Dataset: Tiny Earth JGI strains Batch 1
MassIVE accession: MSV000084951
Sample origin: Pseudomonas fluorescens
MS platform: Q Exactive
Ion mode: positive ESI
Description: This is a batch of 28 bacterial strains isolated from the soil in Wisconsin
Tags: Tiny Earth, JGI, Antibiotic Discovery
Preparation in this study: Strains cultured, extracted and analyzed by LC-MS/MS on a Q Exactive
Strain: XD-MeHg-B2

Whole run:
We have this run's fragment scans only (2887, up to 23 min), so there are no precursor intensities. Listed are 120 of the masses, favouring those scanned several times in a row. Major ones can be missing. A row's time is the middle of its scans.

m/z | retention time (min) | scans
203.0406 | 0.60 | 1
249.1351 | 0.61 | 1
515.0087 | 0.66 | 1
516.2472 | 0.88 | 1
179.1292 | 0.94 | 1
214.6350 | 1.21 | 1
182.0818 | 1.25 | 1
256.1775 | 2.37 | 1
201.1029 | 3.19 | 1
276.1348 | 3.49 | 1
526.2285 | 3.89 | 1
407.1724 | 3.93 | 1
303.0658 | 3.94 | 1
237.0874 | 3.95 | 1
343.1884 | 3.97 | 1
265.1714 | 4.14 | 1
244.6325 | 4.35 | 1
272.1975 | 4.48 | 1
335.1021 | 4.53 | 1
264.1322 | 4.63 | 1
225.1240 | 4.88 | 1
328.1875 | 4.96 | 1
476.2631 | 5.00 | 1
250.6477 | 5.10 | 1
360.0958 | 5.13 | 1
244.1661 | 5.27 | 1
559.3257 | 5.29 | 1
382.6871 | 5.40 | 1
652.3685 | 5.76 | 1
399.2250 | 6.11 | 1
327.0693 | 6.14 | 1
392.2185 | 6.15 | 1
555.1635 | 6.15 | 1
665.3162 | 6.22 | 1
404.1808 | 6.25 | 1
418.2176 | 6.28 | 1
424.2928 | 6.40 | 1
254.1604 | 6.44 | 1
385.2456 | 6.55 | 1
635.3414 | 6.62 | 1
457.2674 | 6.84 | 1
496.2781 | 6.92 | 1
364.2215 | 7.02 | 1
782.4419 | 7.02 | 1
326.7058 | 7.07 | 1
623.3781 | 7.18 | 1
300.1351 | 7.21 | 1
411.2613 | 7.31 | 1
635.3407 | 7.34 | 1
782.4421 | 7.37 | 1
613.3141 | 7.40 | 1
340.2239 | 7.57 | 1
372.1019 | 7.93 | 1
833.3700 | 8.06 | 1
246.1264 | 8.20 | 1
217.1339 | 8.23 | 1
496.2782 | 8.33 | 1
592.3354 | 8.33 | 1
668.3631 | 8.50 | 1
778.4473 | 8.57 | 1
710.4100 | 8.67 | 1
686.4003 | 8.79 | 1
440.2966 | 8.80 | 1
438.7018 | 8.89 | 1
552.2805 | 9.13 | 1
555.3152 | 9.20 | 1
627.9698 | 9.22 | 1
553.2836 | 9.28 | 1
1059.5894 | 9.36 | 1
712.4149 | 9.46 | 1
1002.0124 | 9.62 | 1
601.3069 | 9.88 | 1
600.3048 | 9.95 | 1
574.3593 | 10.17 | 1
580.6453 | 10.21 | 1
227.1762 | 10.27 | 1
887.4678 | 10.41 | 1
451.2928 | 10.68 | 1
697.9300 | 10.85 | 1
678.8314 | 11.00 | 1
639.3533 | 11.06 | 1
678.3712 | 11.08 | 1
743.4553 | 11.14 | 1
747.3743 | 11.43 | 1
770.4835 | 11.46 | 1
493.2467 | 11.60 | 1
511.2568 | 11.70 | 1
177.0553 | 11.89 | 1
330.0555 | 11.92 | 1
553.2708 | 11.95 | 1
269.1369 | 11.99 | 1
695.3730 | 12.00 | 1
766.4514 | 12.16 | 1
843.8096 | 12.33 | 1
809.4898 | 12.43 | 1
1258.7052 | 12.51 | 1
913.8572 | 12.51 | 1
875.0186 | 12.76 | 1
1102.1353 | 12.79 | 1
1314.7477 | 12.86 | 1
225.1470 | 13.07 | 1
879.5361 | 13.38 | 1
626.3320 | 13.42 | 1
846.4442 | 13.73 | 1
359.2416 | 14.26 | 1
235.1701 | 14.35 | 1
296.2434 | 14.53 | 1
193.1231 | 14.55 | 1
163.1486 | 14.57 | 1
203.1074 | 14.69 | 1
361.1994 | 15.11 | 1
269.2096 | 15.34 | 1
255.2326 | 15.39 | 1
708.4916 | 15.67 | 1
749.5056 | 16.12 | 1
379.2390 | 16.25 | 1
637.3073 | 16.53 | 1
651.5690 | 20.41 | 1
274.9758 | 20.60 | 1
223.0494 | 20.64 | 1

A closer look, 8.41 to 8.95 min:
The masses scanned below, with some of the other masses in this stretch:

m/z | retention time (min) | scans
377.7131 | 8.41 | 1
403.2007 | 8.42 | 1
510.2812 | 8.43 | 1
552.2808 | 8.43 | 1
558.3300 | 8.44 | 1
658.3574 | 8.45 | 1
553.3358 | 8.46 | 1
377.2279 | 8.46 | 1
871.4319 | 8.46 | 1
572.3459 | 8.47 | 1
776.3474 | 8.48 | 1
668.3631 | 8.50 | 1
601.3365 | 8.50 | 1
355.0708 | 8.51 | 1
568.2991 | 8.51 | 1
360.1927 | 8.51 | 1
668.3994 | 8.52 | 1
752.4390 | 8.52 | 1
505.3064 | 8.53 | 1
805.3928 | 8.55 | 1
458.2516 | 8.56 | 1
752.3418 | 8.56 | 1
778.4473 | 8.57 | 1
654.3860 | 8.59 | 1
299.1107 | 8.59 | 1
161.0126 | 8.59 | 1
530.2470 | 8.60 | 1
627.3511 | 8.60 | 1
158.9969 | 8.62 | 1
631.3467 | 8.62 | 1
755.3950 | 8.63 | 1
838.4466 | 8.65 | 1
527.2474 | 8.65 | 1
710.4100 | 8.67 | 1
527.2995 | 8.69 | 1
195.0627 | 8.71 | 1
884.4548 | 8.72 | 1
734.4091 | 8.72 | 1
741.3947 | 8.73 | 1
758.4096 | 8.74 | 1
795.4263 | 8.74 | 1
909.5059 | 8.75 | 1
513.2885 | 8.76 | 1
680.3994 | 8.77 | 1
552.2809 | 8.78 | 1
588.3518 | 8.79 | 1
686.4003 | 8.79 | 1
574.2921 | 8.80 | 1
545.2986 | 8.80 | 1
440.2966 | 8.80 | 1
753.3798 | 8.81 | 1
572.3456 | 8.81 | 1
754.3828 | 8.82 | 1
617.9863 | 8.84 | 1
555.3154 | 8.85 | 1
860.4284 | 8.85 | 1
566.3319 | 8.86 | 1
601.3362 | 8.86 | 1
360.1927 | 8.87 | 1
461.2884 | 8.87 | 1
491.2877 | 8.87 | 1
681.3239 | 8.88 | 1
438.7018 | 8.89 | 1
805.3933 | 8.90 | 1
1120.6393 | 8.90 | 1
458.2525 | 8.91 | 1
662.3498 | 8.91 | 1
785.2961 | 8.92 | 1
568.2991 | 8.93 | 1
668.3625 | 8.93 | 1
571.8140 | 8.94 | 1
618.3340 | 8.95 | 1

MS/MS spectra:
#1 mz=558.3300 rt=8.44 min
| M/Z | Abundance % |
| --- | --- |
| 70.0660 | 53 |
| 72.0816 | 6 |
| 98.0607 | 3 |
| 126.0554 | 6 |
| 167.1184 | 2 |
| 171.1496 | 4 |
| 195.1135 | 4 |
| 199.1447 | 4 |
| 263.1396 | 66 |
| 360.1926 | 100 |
[M+H]+ of C29H43N5O6; a weak lead is CC(C)C(N)C(=O)NC(C(=O)N1CCCC1C(=O)N1CCCC1C(=O)NC(Cc1ccccc1)C(=O)O)C(C)C or something close to it. Class: Polypeptides.
Peak formulas, by exact mass: 360.1926 = C19H26N3O4+; 263.1396 = C14H19N2O3+; 195.1135 = C10H15N2O2+; 171.1496 = C9H19N2O+; 126.0554 = C6H8NO2+; 72.0816 = C4H10N+; 70.0660 = C4H8N+

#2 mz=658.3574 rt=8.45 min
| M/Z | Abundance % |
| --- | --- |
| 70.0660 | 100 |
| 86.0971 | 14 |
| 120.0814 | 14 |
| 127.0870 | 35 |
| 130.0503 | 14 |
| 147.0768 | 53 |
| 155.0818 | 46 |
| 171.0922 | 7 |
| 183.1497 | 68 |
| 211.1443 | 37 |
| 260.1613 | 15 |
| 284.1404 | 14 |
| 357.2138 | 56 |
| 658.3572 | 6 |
Likely formula C32H47N7O8 ([M+H]+, ion C32H48N7O8+).
Peak formulas, by exact mass: 658.3572 = C32H48N7O8+ (precursor); 357.2138 = C16H29N4O5+; 284.1404 = C16H18N3O2+; 260.1613 = C11H22N3O4+; 211.1443 = C11H19N2O2+; 183.1497 = C10H19N2O+; 171.0922 = C11H11N2+; 155.0818 = C7H11N2O2+; 147.0768 = C5H11N2O3+; 130.0503 = C5H8NO3+; 127.0870 = C6H11N2O+; 120.0814 = C8H10N+; 86.0971 = C5H12N+; 70.0660 = C4H8N+

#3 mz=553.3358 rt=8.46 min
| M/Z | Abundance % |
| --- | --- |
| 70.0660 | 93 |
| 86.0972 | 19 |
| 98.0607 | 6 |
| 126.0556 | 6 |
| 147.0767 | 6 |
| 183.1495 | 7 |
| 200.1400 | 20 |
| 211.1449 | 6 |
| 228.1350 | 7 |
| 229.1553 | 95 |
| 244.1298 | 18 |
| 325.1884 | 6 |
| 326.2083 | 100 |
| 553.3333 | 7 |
[M+H]+ of C26H44N6O7; a weak lead is CCC(C)C(NC(=O)C(N)CC(N)=O)C(=O)N1CCCC1C(=O)N1CCCC1C(=O)NC(CC(C)C)C(=O)O or something close to it. Class: Polypeptides.
Ranked candidates for C26H44N6O7 [M+H]+: CCC(C)C(NC(=O)C(N)CC(N)=O)C(=O)N1CCCC1C(=O)N1CCCC1C(=O)NC(CC(C)C)C(=O)O (14%); something else (86%)
Peak formulas, by exact mass: 553.3333 = C26H45N6O7+ (precursor); 326.2083 = C16H28N3O4+; 325.1884 = C15H25N4O4+; 244.1298 = C10H18N3O4+; 229.1553 = C11H21N2O3+; 228.1350 = C10H18N3O3+; 211.1449 = C11H19N2O2+; 200.1400 = C9H18N3O2+; 183.1495 = C10H19N2O+; 147.0767 = C5H11N2O3+; 126.0556 = C6H8NO2+; 98.0607 = C5H8NO+; 86.0972 = C5H12N+; 70.0660 = C4H8N+

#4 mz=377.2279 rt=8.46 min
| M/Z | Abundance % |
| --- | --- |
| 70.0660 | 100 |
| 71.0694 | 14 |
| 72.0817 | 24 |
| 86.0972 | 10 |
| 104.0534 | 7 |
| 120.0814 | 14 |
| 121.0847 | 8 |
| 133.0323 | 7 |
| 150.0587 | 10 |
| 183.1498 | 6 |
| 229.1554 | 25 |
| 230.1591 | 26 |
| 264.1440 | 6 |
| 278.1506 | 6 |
Fragments with one fitting formula: 120.0814 C8H10N+, 86.0972 C5H12N+. No formula scored well. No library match.

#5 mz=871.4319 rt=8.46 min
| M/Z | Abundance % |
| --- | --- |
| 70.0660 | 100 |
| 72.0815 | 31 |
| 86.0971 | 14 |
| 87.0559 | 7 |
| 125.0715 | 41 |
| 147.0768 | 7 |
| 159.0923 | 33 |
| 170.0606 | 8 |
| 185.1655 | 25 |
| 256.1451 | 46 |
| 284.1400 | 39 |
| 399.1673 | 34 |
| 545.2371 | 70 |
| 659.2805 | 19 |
Likely formula C40H58N10O12 ([M+H]+, ion C40H59N10O12+).
Peak formulas, by exact mass: 659.2805 = C29H39N8O10+; 284.1400 = C16H18N3O2+; 256.1451 = C15H18N3O+; 185.1655 = C10H21N2O+; 170.0606 = C11H8NO+; 159.0923 = C10H11N2+; 147.0768 = C5H11N2O3+; 125.0715 = C6H9N2O+; 87.0559 = C3H7N2O+; 86.0971 = C5H12N+; 72.0815 = C4H10N+; 70.0660 = C4H8N+

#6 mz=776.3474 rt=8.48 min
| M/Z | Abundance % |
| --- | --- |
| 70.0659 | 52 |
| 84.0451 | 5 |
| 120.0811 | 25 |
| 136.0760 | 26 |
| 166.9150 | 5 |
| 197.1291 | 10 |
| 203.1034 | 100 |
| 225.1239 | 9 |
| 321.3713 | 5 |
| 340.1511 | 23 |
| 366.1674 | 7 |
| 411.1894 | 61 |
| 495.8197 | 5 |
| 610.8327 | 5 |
Likely formula C35H49N7O13 ([M+H]+, ion C35H50N7O13+). Class: Polypeptides.
Ranked candidates for C35H49N7O13 [M+H]+: CC(C)CC(NC(=O)C1CCC(=O)N1)C(=O)NC(CC(=O)O)C(=O)NC(C)C(=O)NC(Cc1ccc(O)cc1)C(=O)N1CCCC1C(=O)NC(CO)C(=O)O (in silico) (13%); CCC(C)C(NC(=O)C1CCC(=O)N1)C(=O)NC(CC(=O)O)C(=O)NC(C)C(=O)NC(Cc1ccc(O)cc1)C(=O)N1CCCC1C(=O)NC(CO)C(=O)O (in silico) (5%); something else (82%)
Peak formulas, by exact mass: 411.1894 = C18H27N4O7+; 366.1674 = C17H24N3O6+; 340.1511 = C15H22N3O6+; 225.1239 = C11H17N2O3+; 203.1034 = C8H15N2O4+; 197.1291 = C10H17N2O2+; 136.0760 = C8H10NO+; 120.0811 = C8H10N+; 84.0451 = C4H6NO+; 70.0659 = C4H8N+

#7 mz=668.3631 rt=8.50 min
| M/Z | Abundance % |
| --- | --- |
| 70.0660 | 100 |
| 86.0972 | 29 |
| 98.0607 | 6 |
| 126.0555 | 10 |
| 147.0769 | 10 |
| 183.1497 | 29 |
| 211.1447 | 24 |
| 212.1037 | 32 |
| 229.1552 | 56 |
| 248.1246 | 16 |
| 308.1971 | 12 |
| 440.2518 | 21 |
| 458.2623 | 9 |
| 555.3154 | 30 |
Likely formula C30H49N7O10 ([M+H]+, ion C30H50N7O10+).
Peak formulas, by exact mass: 555.3154 = C25H43N6O8+; 458.2623 = C20H36N5O7+; 308.1971 = C16H26N3O3+; 248.1246 = C9H18N3O5+; 229.1552 = C11H21N2O3+; 212.1037 = C9H14N3O3+; 211.1447 = C11H19N2O2+; 183.1497 = C10H19N2O+; 147.0769 = C5H11N2O3+; 126.0555 = C6H8NO2+; 98.0607 = C5H8NO+; 86.0972 = C5H12N+; 70.0660 = C4H8N+

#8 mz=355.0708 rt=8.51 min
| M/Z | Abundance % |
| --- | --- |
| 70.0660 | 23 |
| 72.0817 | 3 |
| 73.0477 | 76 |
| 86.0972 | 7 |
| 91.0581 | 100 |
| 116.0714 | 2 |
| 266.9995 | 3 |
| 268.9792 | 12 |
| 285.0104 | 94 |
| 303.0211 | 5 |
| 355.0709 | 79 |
Likely siloxane background ion.

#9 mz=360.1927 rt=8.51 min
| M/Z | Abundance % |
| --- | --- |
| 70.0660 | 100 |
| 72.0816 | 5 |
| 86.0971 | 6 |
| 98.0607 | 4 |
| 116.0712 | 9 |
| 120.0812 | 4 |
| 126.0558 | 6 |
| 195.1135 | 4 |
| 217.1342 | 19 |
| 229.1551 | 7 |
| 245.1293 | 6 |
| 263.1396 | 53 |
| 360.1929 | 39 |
[M+H]+ of C19H25N3O4; a weak lead is Pro-Pro-Phe, O=C(O)C(Cc1ccccc1)NC(=O)C1CCCN1C(=O)C1CCCN1 or something close to it. Class: Polypeptides.
Ranked candidates for C19H25N3O4 [M+H]+: Pro-Pro-Phe, O=C(O)C(Cc1ccccc1)NC(=O)C1CCCN1C(=O)C1CCCN1 (35%); Pro-Phe-Pro, O=C(NC(Cc1ccccc1)C(=O)N1CCCC1C(=O)O)C1CCCN1 (4%); something else (61%)
Peak formulas, by exact mass: 360.1929 = C19H26N3O4+ (precursor); 263.1396 = C14H19N2O3+; 245.1293 = C14H17N2O2+; 229.1551 = C11H21N2O3+; 217.1342 = C13H17N2O+; 126.0558 = C6H8NO2+; 120.0812 = C8H10N+; 116.0712 = C5H10NO2+; 98.0607 = C5H8NO+; 86.0971 = C5H12N+; 72.0816 = C4H10N+; 70.0660 = C4H8N+

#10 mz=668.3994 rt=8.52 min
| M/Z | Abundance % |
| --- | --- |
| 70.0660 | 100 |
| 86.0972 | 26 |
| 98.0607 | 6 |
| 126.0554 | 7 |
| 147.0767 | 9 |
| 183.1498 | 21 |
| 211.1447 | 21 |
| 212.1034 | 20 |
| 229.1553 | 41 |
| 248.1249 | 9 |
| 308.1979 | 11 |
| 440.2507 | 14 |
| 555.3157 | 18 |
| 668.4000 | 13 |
[M+H]+ of C31H53N7O9; a weak lead is CCC(C)C(N)C(=O)N1CCCC1C(=O)N1CCCC1C(=O)NC(CC(C)C)C(=O)NC(C(=O)NC(CCC(N)=O)C(=O)O)C(C)O or something close to it. Class: Polypeptides.
Peak formulas, by exact mass: 668.4000 = C31H54N7O9+ (precursor); 555.3157 = C25H43N6O8+; 440.2507 = C20H34N5O6+; 308.1979 = C16H26N3O3+; 248.1249 = C9H18N3O5+; 229.1553 = C11H21N2O3+; 212.1034 = C9H14N3O3+; 211.1447 = C11H19N2O2+; 183.1498 = C10H19N2O+; 147.0767 = C5H11N2O3+; 126.0554 = C6H8NO2+; 98.0607 = C5H8NO+; 86.0972 = C5H12N+; 70.0660 = C4H8N+

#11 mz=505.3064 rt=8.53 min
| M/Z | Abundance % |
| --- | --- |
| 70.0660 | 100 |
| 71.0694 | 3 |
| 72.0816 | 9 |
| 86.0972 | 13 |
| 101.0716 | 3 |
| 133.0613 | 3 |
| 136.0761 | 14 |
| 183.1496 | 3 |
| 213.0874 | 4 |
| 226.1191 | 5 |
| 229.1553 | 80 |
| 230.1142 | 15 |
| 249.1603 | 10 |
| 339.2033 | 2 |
Fragments with one fitting formula: 136.0761 C8H10NO+, 86.0972 C5H12N+. No formula scored well. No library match.

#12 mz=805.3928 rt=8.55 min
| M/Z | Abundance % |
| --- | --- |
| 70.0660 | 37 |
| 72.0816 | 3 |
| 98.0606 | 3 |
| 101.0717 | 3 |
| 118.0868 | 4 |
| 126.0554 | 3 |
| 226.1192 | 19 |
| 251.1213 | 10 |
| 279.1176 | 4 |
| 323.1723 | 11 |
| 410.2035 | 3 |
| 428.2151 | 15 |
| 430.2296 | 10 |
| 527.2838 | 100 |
Likely formula C37H56N8O10S ([M+H]+, ion C37H57N8O10S+).
Ranked candidates for C37H56N8O10S [M+H]+: CSCCC(N)C(=O)NC(Cc1ccccc1)C(=O)N1CCCC1C(=O)N1CCCC1C(=O)NC(CCC(N)=O)C(=O)NC(CO)C(=O)NC(C(=O)O)C(C)C (in silico) (10%); something else (90%)
Peak formulas, by exact mass: 428.2151 = C18H30N5O7+; 323.1723 = C15H23N4O4+; 226.1192 = C10H16N3O3+; 70.0660 = C4H8N+

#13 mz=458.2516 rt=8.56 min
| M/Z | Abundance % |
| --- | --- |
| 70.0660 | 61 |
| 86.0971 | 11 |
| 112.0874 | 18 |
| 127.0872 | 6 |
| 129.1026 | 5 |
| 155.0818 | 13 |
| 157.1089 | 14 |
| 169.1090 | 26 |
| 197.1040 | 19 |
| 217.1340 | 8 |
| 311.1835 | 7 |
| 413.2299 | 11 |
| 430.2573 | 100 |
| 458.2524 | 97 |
Tentative composition C22H32N7O4+. Class: Carboxylic acids and derivatives.
Ranked candidates for C22H31N7O4 [M+H]+: N=C(N)NCCCC1NC(=O)CNC(=O)C2CCCN2C(=O)C(Cc2ccccc2)NC1=O (in silico) (8%); N=C(N)NCCCC1NC(=O)C(Cc2ccccc2)NC(=O)C2CCCN2C(=O)CNC1=O (in silico) (4%); something else (88%)
Peak formulas, by exact mass: 458.2524 = C22H32N7O4+ (precursor); 430.2573 = C21H32N7O3+; 413.2299 = C21H29N6O3+; 311.1835 = C13H23N6O3+; 217.1340 = C13H17N2O+; 197.1040 = C8H13N4O2+; 169.1090 = C7H13N4O+; 157.1089 = C6H13N4O+; 155.0818 = C7H11N2O2+; 129.1026 = C6H13N2O+; 127.0872 = C6H11N2O+; 112.0874 = C5H10N3+; 86.0971 = C5H12N+; 70.0660 = C4H8N+

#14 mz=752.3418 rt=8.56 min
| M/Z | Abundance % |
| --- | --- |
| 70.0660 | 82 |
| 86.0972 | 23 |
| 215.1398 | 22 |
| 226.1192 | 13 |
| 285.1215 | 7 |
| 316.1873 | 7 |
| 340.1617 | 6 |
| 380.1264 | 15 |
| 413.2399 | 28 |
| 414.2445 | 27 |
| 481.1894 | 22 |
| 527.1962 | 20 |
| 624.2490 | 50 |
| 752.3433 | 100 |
Likely formula C35H51N7O8S ([M+Na]+, ion C35H51N7NaO8S+). This ion alone may not settle the call.
Peak formulas, by exact mass: 752.3433 = C35H51N7NaO8S+ (precursor); 624.2490 = C29H39N5NaO7S+; 285.1215 = C14H18N2NaO3+; 226.1192 = C10H16N3O3+; 215.1398 = C10H19N2O3+; 86.0972 = C5H12N+; 70.0660 = C4H8N+

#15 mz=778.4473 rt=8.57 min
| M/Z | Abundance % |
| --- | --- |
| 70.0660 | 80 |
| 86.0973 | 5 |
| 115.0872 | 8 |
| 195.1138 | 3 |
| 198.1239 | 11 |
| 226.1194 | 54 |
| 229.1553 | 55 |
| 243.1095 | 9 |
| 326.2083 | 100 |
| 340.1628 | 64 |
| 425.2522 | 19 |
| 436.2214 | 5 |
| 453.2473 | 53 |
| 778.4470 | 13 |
Likely formula C36H59N9O10 ([M+H]+, ion C36H60N9O10+). Class: Polypeptides.
Peak formulas, by exact mass: 778.4470 = C36H60N9O10+ (precursor); 453.2473 = C20H33N6O6+; 436.2214 = C20H30N5O6+; 340.1628 = C14H22N5O5+; 326.2083 = C16H28N3O4+; 243.1095 = C9H15N4O4+; 229.1553 = C11H21N2O3+; 226.1194 = C10H16N3O3+; 198.1239 = C9H16N3O2+; 115.0872 = C5H11N2O+; 86.0973 = C5H12N+; 70.0660 = C4H8N+

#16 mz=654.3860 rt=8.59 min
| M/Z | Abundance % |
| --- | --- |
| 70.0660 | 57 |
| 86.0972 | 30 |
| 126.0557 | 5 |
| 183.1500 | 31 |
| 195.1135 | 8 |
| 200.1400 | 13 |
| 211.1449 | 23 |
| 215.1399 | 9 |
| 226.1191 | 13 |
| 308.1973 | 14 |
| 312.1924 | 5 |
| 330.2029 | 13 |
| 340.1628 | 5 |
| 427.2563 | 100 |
[M+H]+ of C30H51N7O9; a weak lead is CCC(C)C(NC(=O)C(N)CC(N)=O)C(=O)N1CCCC1C(=O)N1CCCC1C(=O)NC(CC(C)C)C(=O)NC(C(=O)O)C(C)O or something close to it. Class: Polypeptides.
Peak formulas, by exact mass: 427.2563 = C20H35N4O6+; 340.1628 = C14H22N5O5+; 330.2029 = C15H28N3O5+; 312.1924 = C15H26N3O4+; 308.1973 = C16H26N3O3+; 226.1191 = C10H16N3O3+; 215.1399 = C10H19N2O3+; 211.1449 = C11H19N2O2+; 200.1400 = C9H18N3O2+; 195.1135 = C10H15N2O2+; 183.1500 = C10H19N2O+; 126.0557 = C6H8NO2+; 86.0972 = C5H12N+; 70.0660 = C4H8N+

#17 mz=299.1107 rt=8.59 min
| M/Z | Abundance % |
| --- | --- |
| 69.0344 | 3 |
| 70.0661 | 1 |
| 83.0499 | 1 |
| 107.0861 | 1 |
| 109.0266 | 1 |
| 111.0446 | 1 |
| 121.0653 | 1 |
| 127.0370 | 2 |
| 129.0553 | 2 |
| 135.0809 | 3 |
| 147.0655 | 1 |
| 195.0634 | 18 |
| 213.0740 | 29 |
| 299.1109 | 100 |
Likely 3R-[3R-(3R-Hydroxybutyryloxy)-butyryloxy)buteric acid, CC(O)CC(=O)OC(C)CC(=O)OC(C)CC(=O)O (C12H20O7, [M+Na]+).
Ranked candidates for C12H20O7 [M+Na]+: 3R-[3R-(3R-Hydroxybutyryloxy)-butyryloxy)buteric acid, CC(O)CC(=O)OC(C)CC(=O)OC(C)CC(=O)O (71%); something else (29%)
Peak formulas, by exact mass: 299.1109 = C12H20NaO7+ (precursor); 213.0740 = C8H14NaO5+; 195.0634 = C8H12NaO4+; 147.0655 = C6H11O4+; 135.0809 = C9H11O+; 129.0553 = C6H9O3+; 127.0370 = C4H8NaO3+; 111.0446 = C6H7O2+; 107.0861 = C8H11+; 83.0499 = C5H7O+; 69.0344 = C4H5O+

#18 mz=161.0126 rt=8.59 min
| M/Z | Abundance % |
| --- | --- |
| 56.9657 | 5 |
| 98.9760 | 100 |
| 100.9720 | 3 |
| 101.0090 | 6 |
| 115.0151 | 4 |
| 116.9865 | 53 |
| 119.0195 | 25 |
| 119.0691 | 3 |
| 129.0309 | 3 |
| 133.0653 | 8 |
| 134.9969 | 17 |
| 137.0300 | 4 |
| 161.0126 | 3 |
Likely magnesium adduct ion: MgC4H9O3S+.

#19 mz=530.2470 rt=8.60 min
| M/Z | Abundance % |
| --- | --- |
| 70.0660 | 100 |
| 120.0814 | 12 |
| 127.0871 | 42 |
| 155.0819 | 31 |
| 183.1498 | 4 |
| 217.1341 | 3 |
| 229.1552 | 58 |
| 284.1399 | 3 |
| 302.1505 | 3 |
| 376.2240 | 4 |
Fragments with one fitting formula: 155.0819 C7H11N2O2+, 127.0871 C6H11N2O+, 120.0814 C8H10N+. No formula scored well. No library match.

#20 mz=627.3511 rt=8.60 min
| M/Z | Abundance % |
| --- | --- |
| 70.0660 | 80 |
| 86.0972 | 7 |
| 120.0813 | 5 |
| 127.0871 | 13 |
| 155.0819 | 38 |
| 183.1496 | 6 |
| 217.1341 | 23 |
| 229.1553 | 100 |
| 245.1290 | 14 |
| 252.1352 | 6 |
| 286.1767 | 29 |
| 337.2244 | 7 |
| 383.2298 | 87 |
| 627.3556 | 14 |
[M+H]+ of C32H46N6O7; a weak lead is Isoleucine, L-prolyl-phenylalanyl-prolylglycyl-prolyl-, CCC(C)C(NC(=O)C1CCCN1C(=O)CNC(=O)C1CCCN1C(=O)C(Cc1ccccc1)NC(=O)C1CCCN1)C(=O)O or something close to it. Class: Polypeptides.
Peak formulas, by exact mass: 627.3556 = C32H47N6O7+ (precursor); 383.2298 = C18H31N4O5+; 337.2244 = C17H29N4O3+; 286.1767 = C13H24N3O4+; 252.1352 = C12H18N3O3+; 245.1290 = C14H17N2O2+; 229.1553 = C11H21N2O3+; 217.1341 = C13H17N2O+; 183.1496 = C10H19N2O+; 155.0819 = C7H11N2O2+; 127.0871 = C6H11N2O+; 120.0813 = C8H10N+; 86.0972 = C5H12N+; 70.0660 = C4H8N+

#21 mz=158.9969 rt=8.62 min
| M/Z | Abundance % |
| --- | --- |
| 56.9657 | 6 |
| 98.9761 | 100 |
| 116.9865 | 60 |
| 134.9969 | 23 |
Likely inorganic or metal-containing ion.

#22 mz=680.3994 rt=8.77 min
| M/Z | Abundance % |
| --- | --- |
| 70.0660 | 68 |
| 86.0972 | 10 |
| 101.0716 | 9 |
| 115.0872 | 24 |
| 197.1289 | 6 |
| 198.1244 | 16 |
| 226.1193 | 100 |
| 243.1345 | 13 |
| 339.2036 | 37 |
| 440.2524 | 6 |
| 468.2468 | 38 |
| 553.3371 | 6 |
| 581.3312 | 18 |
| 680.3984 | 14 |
Likely formula C32H53N7O9 ([M+H]+, ion C32H54N7O9+). Class: Carboxylic acids and derivatives.
Peak formulas, by exact mass: 680.3984 = C32H54N7O9+ (precursor); 581.3312 = C27H45N6O8+; 553.3371 = C26H45N6O7+; 468.2468 = C21H34N5O7+; 440.2524 = C20H34N5O6+; 243.1345 = C11H19N2O4+; 226.1193 = C10H16N3O3+; 198.1244 = C9H16N3O2+; 197.1289 = C10H17N2O2+; 115.0872 = C5H11N2O+; 101.0716 = C4H9N2O+; 86.0972 = C5H12N+; 70.0660 = C4H8N+

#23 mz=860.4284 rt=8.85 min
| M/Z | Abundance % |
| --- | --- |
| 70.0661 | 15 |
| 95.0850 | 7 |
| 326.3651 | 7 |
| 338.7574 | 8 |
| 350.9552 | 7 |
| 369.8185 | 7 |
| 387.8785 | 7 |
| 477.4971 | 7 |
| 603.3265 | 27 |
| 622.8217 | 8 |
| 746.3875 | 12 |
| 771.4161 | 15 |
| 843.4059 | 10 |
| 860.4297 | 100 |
Tentative composition C41H59N9NaO10+. This ion alone may not settle the call.

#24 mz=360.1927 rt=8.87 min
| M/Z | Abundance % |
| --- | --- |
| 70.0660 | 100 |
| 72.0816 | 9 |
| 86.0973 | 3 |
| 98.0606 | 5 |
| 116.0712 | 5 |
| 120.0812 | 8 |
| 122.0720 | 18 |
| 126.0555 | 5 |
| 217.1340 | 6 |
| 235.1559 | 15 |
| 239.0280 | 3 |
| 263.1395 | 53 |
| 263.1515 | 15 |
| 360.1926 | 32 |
[M+H]+ of C19H25N3O4; a weak lead is Pro-Pro-Phe, O=C(O)C(Cc1ccccc1)NC(=O)C1CCCN1C(=O)C1CCCN1 or something close to it. Class: Polypeptides.
Ranked candidates for C19H25N3O4 [M+H]+: Pro-Pro-Phe, O=C(O)C(Cc1ccccc1)NC(=O)C1CCCN1C(=O)C1CCCN1 (41%); something else (59%)
Peak formulas, by exact mass: 360.1926 = C19H26N3O4+ (precursor); 263.1395 = C14H19N2O3+; 217.1340 = C13H17N2O+; 126.0555 = C6H8NO2+; 122.0720 = C6H8N3+; 120.0812 = C8H10N+; 116.0712 = C5H10NO2+; 98.0606 = C5H8NO+; 72.0816 = C4H10N+; 70.0660 = C4H8N+

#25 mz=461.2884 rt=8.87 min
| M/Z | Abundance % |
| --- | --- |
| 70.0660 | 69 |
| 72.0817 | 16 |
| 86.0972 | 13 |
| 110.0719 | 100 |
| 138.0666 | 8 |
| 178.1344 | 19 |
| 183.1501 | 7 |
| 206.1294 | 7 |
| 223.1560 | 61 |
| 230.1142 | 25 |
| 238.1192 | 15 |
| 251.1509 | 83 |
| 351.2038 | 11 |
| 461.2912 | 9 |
Fragments with one fitting formula: 138.0666 C6H8N3O+, 110.0719 C5H8N3+, 86.0972 C5H12N+. No formula scored well. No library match.

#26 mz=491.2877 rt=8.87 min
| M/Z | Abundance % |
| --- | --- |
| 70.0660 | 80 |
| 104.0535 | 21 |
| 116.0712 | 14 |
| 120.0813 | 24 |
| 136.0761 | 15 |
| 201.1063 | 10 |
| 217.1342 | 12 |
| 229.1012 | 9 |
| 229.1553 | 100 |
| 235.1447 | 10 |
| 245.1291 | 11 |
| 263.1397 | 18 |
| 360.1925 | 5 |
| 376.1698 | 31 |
Likely formula C25H38N4O6 ([M+H]+, ion C25H39N4O6+).
Peak formulas, by exact mass: 360.1925 = C19H26N3O4+; 263.1397 = C14H19N2O3+; 245.1291 = C14H17N2O2+; 235.1447 = C13H19N2O2+; 229.1553 = C11H21N2O3+; 229.1012 = C18H13+; 217.1342 = C13H17N2O+; 136.0761 = C8H10NO+; 120.0813 = C8H10N+; 116.0712 = C5H10NO2+; 70.0660 = C4H8N+

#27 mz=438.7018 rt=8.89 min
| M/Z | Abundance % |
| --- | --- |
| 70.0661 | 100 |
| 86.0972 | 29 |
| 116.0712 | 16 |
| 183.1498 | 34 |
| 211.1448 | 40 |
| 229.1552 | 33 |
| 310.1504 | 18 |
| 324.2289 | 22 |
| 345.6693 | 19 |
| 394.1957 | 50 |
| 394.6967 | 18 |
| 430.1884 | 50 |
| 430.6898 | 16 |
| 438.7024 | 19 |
Fragments with one fitting formula: 116.0712 C5H10NO2+, 86.0972 C5H12N+. No formula scored well. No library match.

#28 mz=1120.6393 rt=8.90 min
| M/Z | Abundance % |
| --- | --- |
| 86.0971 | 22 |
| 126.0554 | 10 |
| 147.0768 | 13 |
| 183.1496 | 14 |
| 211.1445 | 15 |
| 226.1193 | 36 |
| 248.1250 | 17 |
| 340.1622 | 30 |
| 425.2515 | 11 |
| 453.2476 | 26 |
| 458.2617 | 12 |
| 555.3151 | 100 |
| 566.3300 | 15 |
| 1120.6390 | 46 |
Tentative composition C51H86N13O15+. This ion alone may not settle the call.
Peak formulas, by exact mass: 1120.6390 = C51H86N13O15+ (precursor); 248.1250 = C9H18N3O5+; 226.1193 = C10H16N3O3+; 211.1445 = C11H19N2O2+; 183.1496 = C10H19N2O+; 147.0768 = C5H11N2O3+; 126.0554 = C6H8NO2+; 86.0971 = C5H12N+

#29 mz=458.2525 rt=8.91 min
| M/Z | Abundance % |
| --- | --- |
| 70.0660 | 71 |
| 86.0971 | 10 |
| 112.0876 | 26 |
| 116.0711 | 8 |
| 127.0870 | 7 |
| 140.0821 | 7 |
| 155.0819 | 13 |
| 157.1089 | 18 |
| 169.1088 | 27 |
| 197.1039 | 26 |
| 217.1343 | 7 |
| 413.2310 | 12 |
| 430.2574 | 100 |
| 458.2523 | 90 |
Tentative composition C22H32N7O4+. Class: Carboxylic acids and derivatives.
Ranked candidates for C22H31N7O4 [M+H]+: N=C(N)NCCCC1NC(=O)CNC(=O)C2CCCN2C(=O)C(Cc2ccccc2)NC1=O (in silico) (8%); N=C(N)NCCCC1NC(=O)C(Cc2ccccc2)NC(=O)C2CCCN2C(=O)CNC1=O (in silico) (4%); something else (88%)
Peak formulas, by exact mass: 458.2523 = C22H32N7O4+ (precursor); 430.2574 = C21H32N7O3+; 413.2310 = C21H29N6O3+; 217.1343 = C13H17N2O+; 197.1039 = C8H13N4O2+; 169.1088 = C7H13N4O+; 157.1089 = C6H13N4O+; 155.0819 = C7H11N2O2+; 140.0821 = C6H10N3O+; 127.0870 = C6H11N2O+; 116.0711 = C5H10NO2+; 112.0876 = C5H10N3+; 86.0971 = C5H12N+; 70.0660 = C4H8N+

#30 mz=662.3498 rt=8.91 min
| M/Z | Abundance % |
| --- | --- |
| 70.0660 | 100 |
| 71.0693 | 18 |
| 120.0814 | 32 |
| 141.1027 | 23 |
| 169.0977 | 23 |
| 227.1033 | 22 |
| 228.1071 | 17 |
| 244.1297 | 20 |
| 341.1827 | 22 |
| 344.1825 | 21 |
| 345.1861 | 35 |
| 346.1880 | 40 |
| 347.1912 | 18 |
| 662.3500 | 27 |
Fragments with one fitting formula: 169.0977 C8H13N2O2+, 141.1027 C7H13N2O+, 120.0814 C8H10N+. No formula scored well. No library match.

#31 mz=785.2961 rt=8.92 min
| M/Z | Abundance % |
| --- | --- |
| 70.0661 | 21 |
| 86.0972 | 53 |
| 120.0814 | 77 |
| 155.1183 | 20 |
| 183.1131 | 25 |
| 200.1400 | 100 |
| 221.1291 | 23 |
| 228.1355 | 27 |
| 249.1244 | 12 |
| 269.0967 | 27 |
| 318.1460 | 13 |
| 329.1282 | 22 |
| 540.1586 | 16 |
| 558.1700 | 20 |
Likely formula C32H48N8O11S2 ([M+H]+, ion C32H49N8O11S2+).
Peak formulas, by exact mass: 228.1355 = C10H18N3O3+; 200.1400 = C9H18N3O2+; 183.1131 = C9H15N2O2+; 155.1183 = C8H15N2O+; 120.0814 = C8H10N+; 86.0972 = C5H12N+; 70.0661 = C4H8N+

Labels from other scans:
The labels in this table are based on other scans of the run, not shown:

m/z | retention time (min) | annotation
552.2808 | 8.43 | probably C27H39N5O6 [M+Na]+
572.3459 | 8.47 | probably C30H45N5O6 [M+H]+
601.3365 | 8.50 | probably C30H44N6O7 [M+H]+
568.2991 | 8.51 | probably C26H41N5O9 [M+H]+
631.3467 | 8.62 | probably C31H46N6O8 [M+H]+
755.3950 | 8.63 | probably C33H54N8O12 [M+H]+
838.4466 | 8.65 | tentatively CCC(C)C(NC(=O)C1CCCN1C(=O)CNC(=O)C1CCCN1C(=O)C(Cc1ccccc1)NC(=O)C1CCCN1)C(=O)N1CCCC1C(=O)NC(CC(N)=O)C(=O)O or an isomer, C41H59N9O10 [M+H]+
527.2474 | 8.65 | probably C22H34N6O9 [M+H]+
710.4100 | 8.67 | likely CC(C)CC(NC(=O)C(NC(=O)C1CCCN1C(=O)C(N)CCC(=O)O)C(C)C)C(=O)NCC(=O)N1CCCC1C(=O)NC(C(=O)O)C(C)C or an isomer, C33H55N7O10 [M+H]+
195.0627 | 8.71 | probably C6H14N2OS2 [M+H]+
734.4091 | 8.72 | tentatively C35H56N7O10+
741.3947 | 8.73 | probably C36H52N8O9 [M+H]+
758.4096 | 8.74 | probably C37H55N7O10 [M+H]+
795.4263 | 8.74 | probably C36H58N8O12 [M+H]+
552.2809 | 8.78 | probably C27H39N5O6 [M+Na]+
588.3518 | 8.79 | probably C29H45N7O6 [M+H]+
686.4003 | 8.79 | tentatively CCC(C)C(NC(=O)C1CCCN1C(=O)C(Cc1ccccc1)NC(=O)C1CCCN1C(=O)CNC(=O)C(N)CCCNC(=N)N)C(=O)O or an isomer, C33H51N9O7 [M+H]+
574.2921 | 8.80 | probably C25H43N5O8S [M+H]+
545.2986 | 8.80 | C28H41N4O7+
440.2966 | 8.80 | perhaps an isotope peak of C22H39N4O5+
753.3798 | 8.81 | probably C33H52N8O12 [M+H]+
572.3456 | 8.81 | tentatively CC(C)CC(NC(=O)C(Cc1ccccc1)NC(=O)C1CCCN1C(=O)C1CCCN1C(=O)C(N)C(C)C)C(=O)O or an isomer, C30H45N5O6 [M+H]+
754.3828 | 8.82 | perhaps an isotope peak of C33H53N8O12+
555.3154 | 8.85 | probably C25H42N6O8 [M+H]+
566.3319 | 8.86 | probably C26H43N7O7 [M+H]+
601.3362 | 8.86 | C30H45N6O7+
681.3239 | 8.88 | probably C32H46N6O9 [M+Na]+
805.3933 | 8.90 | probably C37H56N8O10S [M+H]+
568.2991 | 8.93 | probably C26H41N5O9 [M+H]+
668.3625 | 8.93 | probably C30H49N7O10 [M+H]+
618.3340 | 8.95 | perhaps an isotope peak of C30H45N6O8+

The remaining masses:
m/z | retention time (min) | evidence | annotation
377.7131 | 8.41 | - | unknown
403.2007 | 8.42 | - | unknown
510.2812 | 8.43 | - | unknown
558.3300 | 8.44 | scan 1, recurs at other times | tentatively CC(C)C(N)C(=O)NC(C(=O)N1CCCC1C(=O)N1CCCC1C(=O)NC(Cc1ccccc1)C(=O)O)C(C)C or an isomer, C29H43N5O6 [M+H]+ (perhaps background, or a peak's tail)
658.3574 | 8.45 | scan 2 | probably C32H47N7O8 [M+H]+
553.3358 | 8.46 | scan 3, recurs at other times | tentatively CCC(C)C(NC(=O)C(N)CC(N)=O)C(=O)N1CCCC1C(=O)N1CCCC1C(=O)NC(CC(C)C)C(=O)O or an isomer, C26H44N6O7 [M+H]+ (perhaps background, or a peak's tail)
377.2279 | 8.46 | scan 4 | unknown
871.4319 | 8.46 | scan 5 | probably C40H58N10O12 [M+H]+
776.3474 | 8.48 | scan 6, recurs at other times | probably C35H49N7O13 [M+H]+ (perhaps background, or a peak's tail)
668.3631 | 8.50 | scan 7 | probably C30H49N7O10 [M+H]+
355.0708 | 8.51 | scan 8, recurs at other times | probably a siloxane background ion (perhaps background, or a peak's tail)
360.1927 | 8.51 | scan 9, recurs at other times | tentatively Pro-Pro-Phe or an isomer, C19H25N3O4 [M+H]+ (perhaps background, or a peak's tail)
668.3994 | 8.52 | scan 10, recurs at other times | tentatively CCC(C)C(N)C(=O)N1CCCC1C(=O)N1CCCC1C(=O)NC(CC(C)C)C(=O)NC(C(=O)NC(CCC(N)=O)C(=O)O)C(C)O or an isomer, C31H53N7O9 [M+H]+ (perhaps background, or a peak's tail)
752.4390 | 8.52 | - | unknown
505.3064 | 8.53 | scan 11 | unknown
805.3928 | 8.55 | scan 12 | probably C37H56N8O10S [M+H]+
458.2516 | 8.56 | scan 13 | tentatively C22H32N7O4+
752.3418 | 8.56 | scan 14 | probably C35H51N7O8S [M+Na]+
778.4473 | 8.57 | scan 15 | probably C36H59N9O10 [M+H]+
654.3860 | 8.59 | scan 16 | tentatively CCC(C)C(NC(=O)C(N)CC(N)=O)C(=O)N1CCCC1C(=O)N1CCCC1C(=O)NC(CC(C)C)C(=O)NC(C(=O)O)C(C)O or an isomer, C30H51N7O9 [M+H]+
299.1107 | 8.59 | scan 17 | likely 3R-[3R-(3R-Hydroxybutyryloxy)-butyryloxy)buteric acid, C12H20O7 [M+Na]+
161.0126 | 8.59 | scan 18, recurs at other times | probably a magnesium adduct ion (perhaps background, or a peak's tail)
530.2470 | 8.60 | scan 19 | unknown
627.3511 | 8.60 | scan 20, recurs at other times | tentatively Isoleucine, L-prolyl-phenylalanyl-prolylglycyl-prolyl- or an isomer, C32H46N6O7 [M+H]+ (perhaps background, or a peak's tail)
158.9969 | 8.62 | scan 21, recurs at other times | probably an inorganic or metal-containing ion (perhaps background, or a peak's tail)
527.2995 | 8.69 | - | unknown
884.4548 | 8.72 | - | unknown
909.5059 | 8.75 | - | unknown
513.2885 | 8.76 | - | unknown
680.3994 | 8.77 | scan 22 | probably C32H53N7O9 [M+H]+
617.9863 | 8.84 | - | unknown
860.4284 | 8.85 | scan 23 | tentatively C41H59N9NaO10+
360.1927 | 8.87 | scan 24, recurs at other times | tentatively Pro-Pro-Phe or an isomer, C19H25N3O4 [M+H]+ (perhaps background, or a peak's tail)
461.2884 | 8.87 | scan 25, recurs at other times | unknown (perhaps background, or a peak's tail)
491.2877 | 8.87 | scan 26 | probably C25H38N4O6 [M+H]+
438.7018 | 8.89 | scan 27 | unknown
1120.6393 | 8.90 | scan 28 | tentatively C51H86N13O15+
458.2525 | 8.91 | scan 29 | tentatively C22H32N7O4+
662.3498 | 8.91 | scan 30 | unknown
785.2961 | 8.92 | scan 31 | probably C32H48N8O11S2 [M+H]+
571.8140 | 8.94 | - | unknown